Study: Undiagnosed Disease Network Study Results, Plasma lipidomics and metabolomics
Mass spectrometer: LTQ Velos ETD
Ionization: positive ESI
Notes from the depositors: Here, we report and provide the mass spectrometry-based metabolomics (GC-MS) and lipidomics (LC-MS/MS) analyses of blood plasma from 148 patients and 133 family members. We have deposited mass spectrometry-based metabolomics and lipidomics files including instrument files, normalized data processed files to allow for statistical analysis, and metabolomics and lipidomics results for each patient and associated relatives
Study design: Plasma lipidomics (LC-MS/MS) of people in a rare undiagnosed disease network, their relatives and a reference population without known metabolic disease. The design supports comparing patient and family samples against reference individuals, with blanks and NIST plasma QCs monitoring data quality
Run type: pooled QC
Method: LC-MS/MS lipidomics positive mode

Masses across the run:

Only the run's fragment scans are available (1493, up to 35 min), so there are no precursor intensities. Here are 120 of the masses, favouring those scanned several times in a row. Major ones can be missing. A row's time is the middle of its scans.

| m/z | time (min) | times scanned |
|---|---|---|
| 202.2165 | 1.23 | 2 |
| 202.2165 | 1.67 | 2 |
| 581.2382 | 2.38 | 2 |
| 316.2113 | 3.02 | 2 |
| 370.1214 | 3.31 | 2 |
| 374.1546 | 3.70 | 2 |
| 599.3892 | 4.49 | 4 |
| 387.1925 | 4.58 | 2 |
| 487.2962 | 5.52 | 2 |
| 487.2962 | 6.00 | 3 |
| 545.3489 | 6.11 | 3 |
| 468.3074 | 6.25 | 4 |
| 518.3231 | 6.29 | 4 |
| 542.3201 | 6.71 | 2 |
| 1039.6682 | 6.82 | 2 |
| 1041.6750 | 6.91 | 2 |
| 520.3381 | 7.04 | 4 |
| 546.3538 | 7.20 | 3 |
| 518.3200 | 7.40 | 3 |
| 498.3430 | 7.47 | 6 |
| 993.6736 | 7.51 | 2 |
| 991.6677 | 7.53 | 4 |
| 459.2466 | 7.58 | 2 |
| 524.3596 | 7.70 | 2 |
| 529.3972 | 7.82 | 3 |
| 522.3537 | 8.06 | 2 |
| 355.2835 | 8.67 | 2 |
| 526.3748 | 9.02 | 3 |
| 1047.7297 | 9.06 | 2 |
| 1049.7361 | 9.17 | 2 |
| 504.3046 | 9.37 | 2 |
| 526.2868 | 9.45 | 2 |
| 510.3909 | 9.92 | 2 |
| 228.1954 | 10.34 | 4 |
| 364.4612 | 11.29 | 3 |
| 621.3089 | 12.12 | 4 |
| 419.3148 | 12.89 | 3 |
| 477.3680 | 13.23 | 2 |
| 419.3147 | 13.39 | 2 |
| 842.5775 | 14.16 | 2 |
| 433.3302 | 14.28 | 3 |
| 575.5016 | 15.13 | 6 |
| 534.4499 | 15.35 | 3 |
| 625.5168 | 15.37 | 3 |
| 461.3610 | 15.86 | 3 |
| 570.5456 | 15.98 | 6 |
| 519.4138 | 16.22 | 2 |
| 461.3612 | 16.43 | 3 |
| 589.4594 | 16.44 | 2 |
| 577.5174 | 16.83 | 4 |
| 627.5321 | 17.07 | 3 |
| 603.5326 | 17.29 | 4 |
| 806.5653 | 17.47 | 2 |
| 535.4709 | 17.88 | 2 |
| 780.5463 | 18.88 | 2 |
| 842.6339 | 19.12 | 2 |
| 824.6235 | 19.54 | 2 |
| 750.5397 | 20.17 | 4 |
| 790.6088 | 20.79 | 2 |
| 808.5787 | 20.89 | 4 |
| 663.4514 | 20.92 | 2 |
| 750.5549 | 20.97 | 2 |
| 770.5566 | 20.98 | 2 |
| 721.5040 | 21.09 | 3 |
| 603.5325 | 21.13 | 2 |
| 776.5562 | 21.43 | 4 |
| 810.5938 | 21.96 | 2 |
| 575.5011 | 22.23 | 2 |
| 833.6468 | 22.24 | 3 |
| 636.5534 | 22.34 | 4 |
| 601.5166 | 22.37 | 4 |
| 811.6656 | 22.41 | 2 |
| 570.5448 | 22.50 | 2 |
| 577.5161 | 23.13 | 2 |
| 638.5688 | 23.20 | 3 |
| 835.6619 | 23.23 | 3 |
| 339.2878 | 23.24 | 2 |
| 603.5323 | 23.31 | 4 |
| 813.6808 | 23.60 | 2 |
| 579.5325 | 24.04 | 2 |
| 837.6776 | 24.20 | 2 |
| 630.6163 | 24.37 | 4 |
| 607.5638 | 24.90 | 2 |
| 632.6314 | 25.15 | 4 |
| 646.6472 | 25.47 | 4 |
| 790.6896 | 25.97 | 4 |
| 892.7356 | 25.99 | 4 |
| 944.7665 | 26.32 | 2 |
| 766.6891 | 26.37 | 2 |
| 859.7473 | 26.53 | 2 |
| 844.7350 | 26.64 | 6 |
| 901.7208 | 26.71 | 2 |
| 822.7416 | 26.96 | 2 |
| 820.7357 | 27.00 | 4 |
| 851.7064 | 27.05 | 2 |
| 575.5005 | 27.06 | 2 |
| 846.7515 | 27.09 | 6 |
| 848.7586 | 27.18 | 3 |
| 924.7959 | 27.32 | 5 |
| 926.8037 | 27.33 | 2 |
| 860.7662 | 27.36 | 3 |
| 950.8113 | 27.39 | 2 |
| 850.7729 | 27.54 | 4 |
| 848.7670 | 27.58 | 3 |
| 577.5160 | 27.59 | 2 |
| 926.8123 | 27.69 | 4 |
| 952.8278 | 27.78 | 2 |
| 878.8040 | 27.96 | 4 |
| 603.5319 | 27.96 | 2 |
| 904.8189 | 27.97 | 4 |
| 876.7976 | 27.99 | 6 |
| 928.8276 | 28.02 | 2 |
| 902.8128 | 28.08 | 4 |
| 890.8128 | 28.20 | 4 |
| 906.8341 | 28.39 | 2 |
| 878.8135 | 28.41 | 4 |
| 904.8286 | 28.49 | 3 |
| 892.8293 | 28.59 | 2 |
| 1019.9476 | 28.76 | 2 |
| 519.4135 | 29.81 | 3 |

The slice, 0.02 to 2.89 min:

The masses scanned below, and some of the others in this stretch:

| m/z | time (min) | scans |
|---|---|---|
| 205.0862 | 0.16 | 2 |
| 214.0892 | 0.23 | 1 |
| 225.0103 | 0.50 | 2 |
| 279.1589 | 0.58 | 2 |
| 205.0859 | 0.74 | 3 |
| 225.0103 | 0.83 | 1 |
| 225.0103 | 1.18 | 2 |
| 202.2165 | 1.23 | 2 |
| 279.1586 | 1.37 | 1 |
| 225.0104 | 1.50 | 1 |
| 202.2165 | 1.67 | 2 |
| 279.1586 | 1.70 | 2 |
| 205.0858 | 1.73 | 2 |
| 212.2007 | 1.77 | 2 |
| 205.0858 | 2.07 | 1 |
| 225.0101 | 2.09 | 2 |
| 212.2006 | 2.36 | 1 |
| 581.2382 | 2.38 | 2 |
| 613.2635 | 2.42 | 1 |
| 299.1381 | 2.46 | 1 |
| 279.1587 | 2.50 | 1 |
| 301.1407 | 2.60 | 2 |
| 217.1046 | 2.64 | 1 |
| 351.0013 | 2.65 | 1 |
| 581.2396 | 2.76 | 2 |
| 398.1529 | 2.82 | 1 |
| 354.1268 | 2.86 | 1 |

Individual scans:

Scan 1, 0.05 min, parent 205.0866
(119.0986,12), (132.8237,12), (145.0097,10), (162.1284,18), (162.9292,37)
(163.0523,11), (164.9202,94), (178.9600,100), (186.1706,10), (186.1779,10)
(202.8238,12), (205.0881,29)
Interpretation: Likely inorganic or metal-containing ion.

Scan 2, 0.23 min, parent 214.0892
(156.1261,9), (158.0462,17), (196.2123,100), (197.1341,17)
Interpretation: Ion formula probably C10H16NO2S+. A better scan would help confirm this. Some main peaks are unassigned, so the spectrum may be mixed.

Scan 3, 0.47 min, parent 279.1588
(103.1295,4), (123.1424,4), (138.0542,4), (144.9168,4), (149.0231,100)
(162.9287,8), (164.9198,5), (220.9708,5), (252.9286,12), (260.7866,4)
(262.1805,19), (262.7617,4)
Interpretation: Ion C16H23O4+, likely [M+H]+ of C16H22O4; structure open. Likely class: Benzene and substituted derivatives. A better scan would help confirm this.
Peak formulas, by exact mass: 149.0231: C8H5O3+

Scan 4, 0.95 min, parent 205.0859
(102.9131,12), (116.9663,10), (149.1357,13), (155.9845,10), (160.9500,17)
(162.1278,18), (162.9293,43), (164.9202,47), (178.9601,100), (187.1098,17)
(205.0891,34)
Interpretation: Likely inorganic or metal-containing ion.

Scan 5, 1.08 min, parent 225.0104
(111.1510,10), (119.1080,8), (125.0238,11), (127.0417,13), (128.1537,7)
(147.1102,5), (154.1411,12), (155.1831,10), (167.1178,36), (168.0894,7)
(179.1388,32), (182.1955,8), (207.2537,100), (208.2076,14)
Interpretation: No annotation.

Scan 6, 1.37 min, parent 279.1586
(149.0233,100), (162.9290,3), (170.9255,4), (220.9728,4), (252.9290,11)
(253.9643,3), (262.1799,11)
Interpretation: Ion C16H23O4+, likely [M+H]+ of C16H22O4; structure open. A better scan would help confirm this.
Ranked candidates for C16H22O4 [M+H]+: Dibutyl phthalate, CCCCOC(=O)c1ccccc1C(=O)OCCCC 0.29 | Diisobutyl phthalate, CC(C)COC(=O)c1ccccc1C(=O)OCC(C)C 0.09 | MEHP, CCCCC(CC)COC(=O)c1ccccc1C(=O)O 0.06 | Octyl hydrogen phthalate, CCCCCCCCOC(=O)c1ccccc1C(=O)O 0.04 | other 0.52
Peak formulas, by exact mass: 149.0233: C8H5O3+

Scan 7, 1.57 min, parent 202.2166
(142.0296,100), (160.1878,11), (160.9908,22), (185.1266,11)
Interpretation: Ion formula probably C12H28NO+. A better scan would help confirm this. Some main peaks are unassigned, so the spectrum may be mixed.

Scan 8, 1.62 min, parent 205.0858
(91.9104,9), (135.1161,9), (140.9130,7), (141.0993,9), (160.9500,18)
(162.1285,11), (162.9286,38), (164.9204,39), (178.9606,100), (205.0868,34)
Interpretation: Likely inorganic or metal-containing ion.

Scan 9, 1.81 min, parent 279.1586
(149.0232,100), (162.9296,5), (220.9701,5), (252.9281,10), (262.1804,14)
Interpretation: Ion C16H23O4+, likely [M+H]+ of C16H22O4; structure open. A better scan would help confirm this.
Peak formulas, by exact mass: 149.0232: C8H5O3+

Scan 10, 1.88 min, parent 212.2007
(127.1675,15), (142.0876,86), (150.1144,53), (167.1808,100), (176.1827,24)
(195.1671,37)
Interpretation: Ion formula probably C13H26NO+. Some main peaks are unassigned, so the spectrum may be mixed.

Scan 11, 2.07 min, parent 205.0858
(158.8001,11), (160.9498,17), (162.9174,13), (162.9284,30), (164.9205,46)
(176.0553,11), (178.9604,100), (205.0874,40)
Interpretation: Likely inorganic or metal-containing ion.

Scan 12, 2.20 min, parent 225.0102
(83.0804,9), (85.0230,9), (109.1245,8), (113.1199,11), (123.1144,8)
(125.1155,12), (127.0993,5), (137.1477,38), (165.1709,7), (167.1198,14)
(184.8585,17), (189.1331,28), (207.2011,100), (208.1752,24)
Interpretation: Likely inorganic or metal-containing ion. A better scan would help confirm this.

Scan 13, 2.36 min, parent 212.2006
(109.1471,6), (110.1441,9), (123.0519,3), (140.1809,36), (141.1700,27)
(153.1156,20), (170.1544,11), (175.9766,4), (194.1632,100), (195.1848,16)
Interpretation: Ion formula probably C13H26NO+. A better scan would help confirm this. Some main peaks are unassigned, so the spectrum may be mixed.

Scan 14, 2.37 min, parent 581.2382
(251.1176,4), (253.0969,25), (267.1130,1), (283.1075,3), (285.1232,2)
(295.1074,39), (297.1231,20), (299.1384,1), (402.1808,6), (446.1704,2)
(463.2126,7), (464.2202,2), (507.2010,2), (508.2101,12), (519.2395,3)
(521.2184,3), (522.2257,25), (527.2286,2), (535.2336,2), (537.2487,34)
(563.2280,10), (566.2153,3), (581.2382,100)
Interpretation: Ion C33H33N4O6+, likely [M+H]+ of C33H32N4O6; structure open.
Peak formulas, by exact mass: 251.1176: C16H15N2O+ | 253.0969: C15H13N2O2+ | 283.1075: C16H15N2O3+ | 285.1232: C16H17N2O3+ | 295.1074: C17H15N2O3+ | 297.1231: C17H17N2O3+ | 402.1808: C24H24N3O3+ | 507.2010: C30H27N4O4+ | 508.2101: C32H30NO5+ | 519.2395: C32H31N4O3+ | 521.2184: C31H29N4O4+ | 527.2286: C30H31N4O5+ | 535.2336: C32H31N4O4+ | 537.2487: C32H33N4O4+ | 563.2280: C33H31N4O5+ | 581.2382: precursor

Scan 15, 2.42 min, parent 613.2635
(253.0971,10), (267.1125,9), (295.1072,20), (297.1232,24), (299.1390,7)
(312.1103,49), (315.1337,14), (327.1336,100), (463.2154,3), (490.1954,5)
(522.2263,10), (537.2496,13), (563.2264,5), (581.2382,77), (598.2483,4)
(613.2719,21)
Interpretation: Ion C34H37N4O7+, likely [M+H]+ of C34H36N4O7; structure open. Likely class: Tetrapyrroles and derivatives.
Peak formulas, by exact mass: 253.0971: C15H13N2O2+ | 267.1125: C16H15N2O2+ | 295.1072: C17H15N2O3+ | 297.1232: C17H17N2O3+ | 299.1390: C17H19N2O3+ | 312.1103: C17H16N2O4+• | 315.1337: C17H19N2O4+ | 327.1336: C18H19N2O4+ | 490.1954: C27H28N3O6+ | 522.2263: C33H32NO5+ | 537.2496: C32H33N4O4+ | 563.2264: C33H31N4O5+ | 581.2382: C33H33N4O6+ | 613.2719: precursor

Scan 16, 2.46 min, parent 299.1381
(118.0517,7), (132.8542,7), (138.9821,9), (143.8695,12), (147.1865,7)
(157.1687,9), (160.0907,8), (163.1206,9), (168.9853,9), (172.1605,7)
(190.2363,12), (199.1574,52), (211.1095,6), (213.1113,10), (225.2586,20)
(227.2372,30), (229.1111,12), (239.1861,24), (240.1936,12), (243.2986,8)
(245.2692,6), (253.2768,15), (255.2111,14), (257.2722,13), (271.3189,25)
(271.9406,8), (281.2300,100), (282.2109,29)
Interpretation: Ion formula probably C17H19N2O3+. A better scan would help confirm this. Some main peaks are unassigned, so the spectrum may be mixed.

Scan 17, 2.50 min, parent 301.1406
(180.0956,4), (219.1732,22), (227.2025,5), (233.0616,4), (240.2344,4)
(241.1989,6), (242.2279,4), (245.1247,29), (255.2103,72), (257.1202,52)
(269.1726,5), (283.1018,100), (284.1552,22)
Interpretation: Ion formula probably C16H22NaO4+. A better scan would help confirm this. Some main peaks are unassigned, so the spectrum may be mixed.

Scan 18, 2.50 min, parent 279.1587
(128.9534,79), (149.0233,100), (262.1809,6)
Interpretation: Ion C16H23O4+, likely [M+H]+ of C16H22O4; structure open. Likely class: Benzene and substituted derivatives. A better scan would help confirm this.
Ranked candidates for C16H22O4 [M+H]+: Dibutyl phthalate, CCCCOC(=O)c1ccccc1C(=O)OCCCC 0.29 | Diisobutyl phthalate, CC(C)COC(=O)c1ccccc1C(=O)OCC(C)C 0.09 | MEHP, CCCCC(CC)COC(=O)c1ccccc1C(=O)O 0.06 | Octyl hydrogen phthalate, CCCCCCCCOC(=O)c1ccccc1C(=O)O 0.04 | other 0.52
Peak formulas, by exact mass: 149.0233: C8H5O3+

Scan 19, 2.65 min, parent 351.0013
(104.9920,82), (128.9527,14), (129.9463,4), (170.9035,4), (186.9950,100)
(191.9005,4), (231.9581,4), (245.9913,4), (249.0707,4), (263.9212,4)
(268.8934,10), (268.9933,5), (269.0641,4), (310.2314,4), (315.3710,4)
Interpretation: Reads as salt cluster ion (C8H12O8Na5+).

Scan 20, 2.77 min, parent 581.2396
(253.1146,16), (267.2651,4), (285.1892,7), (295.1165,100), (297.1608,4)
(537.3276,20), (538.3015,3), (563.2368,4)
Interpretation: Ion formula probably C33H33N4O6+. A better scan would help confirm this.
Peak formulas, by exact mass: 253.1146: C7H17N4O6+ | 295.1165: C15H19O6+ | 297.1608: C18H21N2O2+

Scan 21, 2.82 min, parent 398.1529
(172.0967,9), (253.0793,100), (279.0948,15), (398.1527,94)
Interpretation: Likely O=C(O)COCCN1CCN(C2=Nc3ccccc3Sc3ccccc32)CC1 (C21H23N3O3S, [M+H]+).
Ranked candidates for C21H23N3O3S [M+H]+: O=C(O)COCCN1CCN(C2=Nc3ccccc3Sc3ccccc32)CC1 0.74 | other 0.26
Peak formulas, by exact mass: 172.0967: C8H14NO3+ | 253.0793: C15H13N2S+ | 279.0948: C17H15N2S+ | 398.1527: precursor

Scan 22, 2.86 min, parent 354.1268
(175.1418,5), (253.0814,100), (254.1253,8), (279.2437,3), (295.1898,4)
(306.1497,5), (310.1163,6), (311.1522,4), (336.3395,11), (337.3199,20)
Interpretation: Composition C19H20N3O2S+; not identified further. A better scan would help confirm this.

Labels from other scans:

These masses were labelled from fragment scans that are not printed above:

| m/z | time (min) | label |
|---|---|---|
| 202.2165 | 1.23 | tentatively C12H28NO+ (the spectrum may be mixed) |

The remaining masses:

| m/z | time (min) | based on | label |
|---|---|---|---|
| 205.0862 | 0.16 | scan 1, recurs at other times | probably an inorganic or metal-containing ion (perhaps background, or a peak's tail) |
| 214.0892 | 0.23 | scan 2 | tentatively C10H16NO2S+ (the spectrum may be mixed) |
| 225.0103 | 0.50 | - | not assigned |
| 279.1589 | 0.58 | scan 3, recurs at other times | probably C16H22O4 [M+H]+ (perhaps background, or a peak's tail) |
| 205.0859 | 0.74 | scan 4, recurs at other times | probably an inorganic or metal-containing ion (perhaps background, or a peak's tail) |
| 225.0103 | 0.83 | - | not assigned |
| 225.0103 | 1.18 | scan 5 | not assigned |
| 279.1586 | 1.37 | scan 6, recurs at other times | probably C16H22O4 [M+H]+ (perhaps background, or a peak's tail) |
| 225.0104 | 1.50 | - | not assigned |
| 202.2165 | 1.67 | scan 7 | tentatively C12H28NO+ (the spectrum may be mixed) |
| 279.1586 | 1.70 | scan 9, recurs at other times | probably C16H22O4 [M+H]+ (perhaps background, or a peak's tail) |
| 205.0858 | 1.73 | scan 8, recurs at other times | probably an inorganic or metal-containing ion (perhaps background, or a peak's tail) |
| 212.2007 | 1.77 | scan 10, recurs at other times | tentatively C13H26NO+ (the spectrum may be mixed) (perhaps background, or a peak's tail) |
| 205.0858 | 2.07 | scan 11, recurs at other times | probably an inorganic or metal-containing ion (perhaps background, or a peak's tail) |
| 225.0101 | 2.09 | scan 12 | probably an inorganic or metal-containing ion |
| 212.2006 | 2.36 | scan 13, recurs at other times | tentatively C13H26NO+ (the spectrum may be mixed) (perhaps background, or a peak's tail) |
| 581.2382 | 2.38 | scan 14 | probably C33H32N4O6 [M+H]+ |
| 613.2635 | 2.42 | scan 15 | probably C34H36N4O7 [M+H]+ |
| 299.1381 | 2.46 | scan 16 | tentatively C17H19N2O3+ (the spectrum may be mixed) |
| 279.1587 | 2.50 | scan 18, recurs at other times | probably C16H22O4 [M+H]+ (perhaps background, or a peak's tail) |
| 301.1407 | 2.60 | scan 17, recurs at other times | tentatively C16H22NaO4+ (the spectrum may be mixed) (perhaps background, or a peak's tail) |
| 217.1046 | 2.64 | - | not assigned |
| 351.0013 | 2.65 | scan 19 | probably a salt cluster ion |
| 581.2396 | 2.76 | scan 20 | tentatively C33H33N4O6+ |
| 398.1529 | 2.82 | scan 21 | likely O=C(O)COCCN1CCN(C2=Nc3ccccc3Sc3ccccc32)CC1, C21H23N3O3S [M+H]+ |
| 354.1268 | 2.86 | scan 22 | probably C19H20N3O2S+ |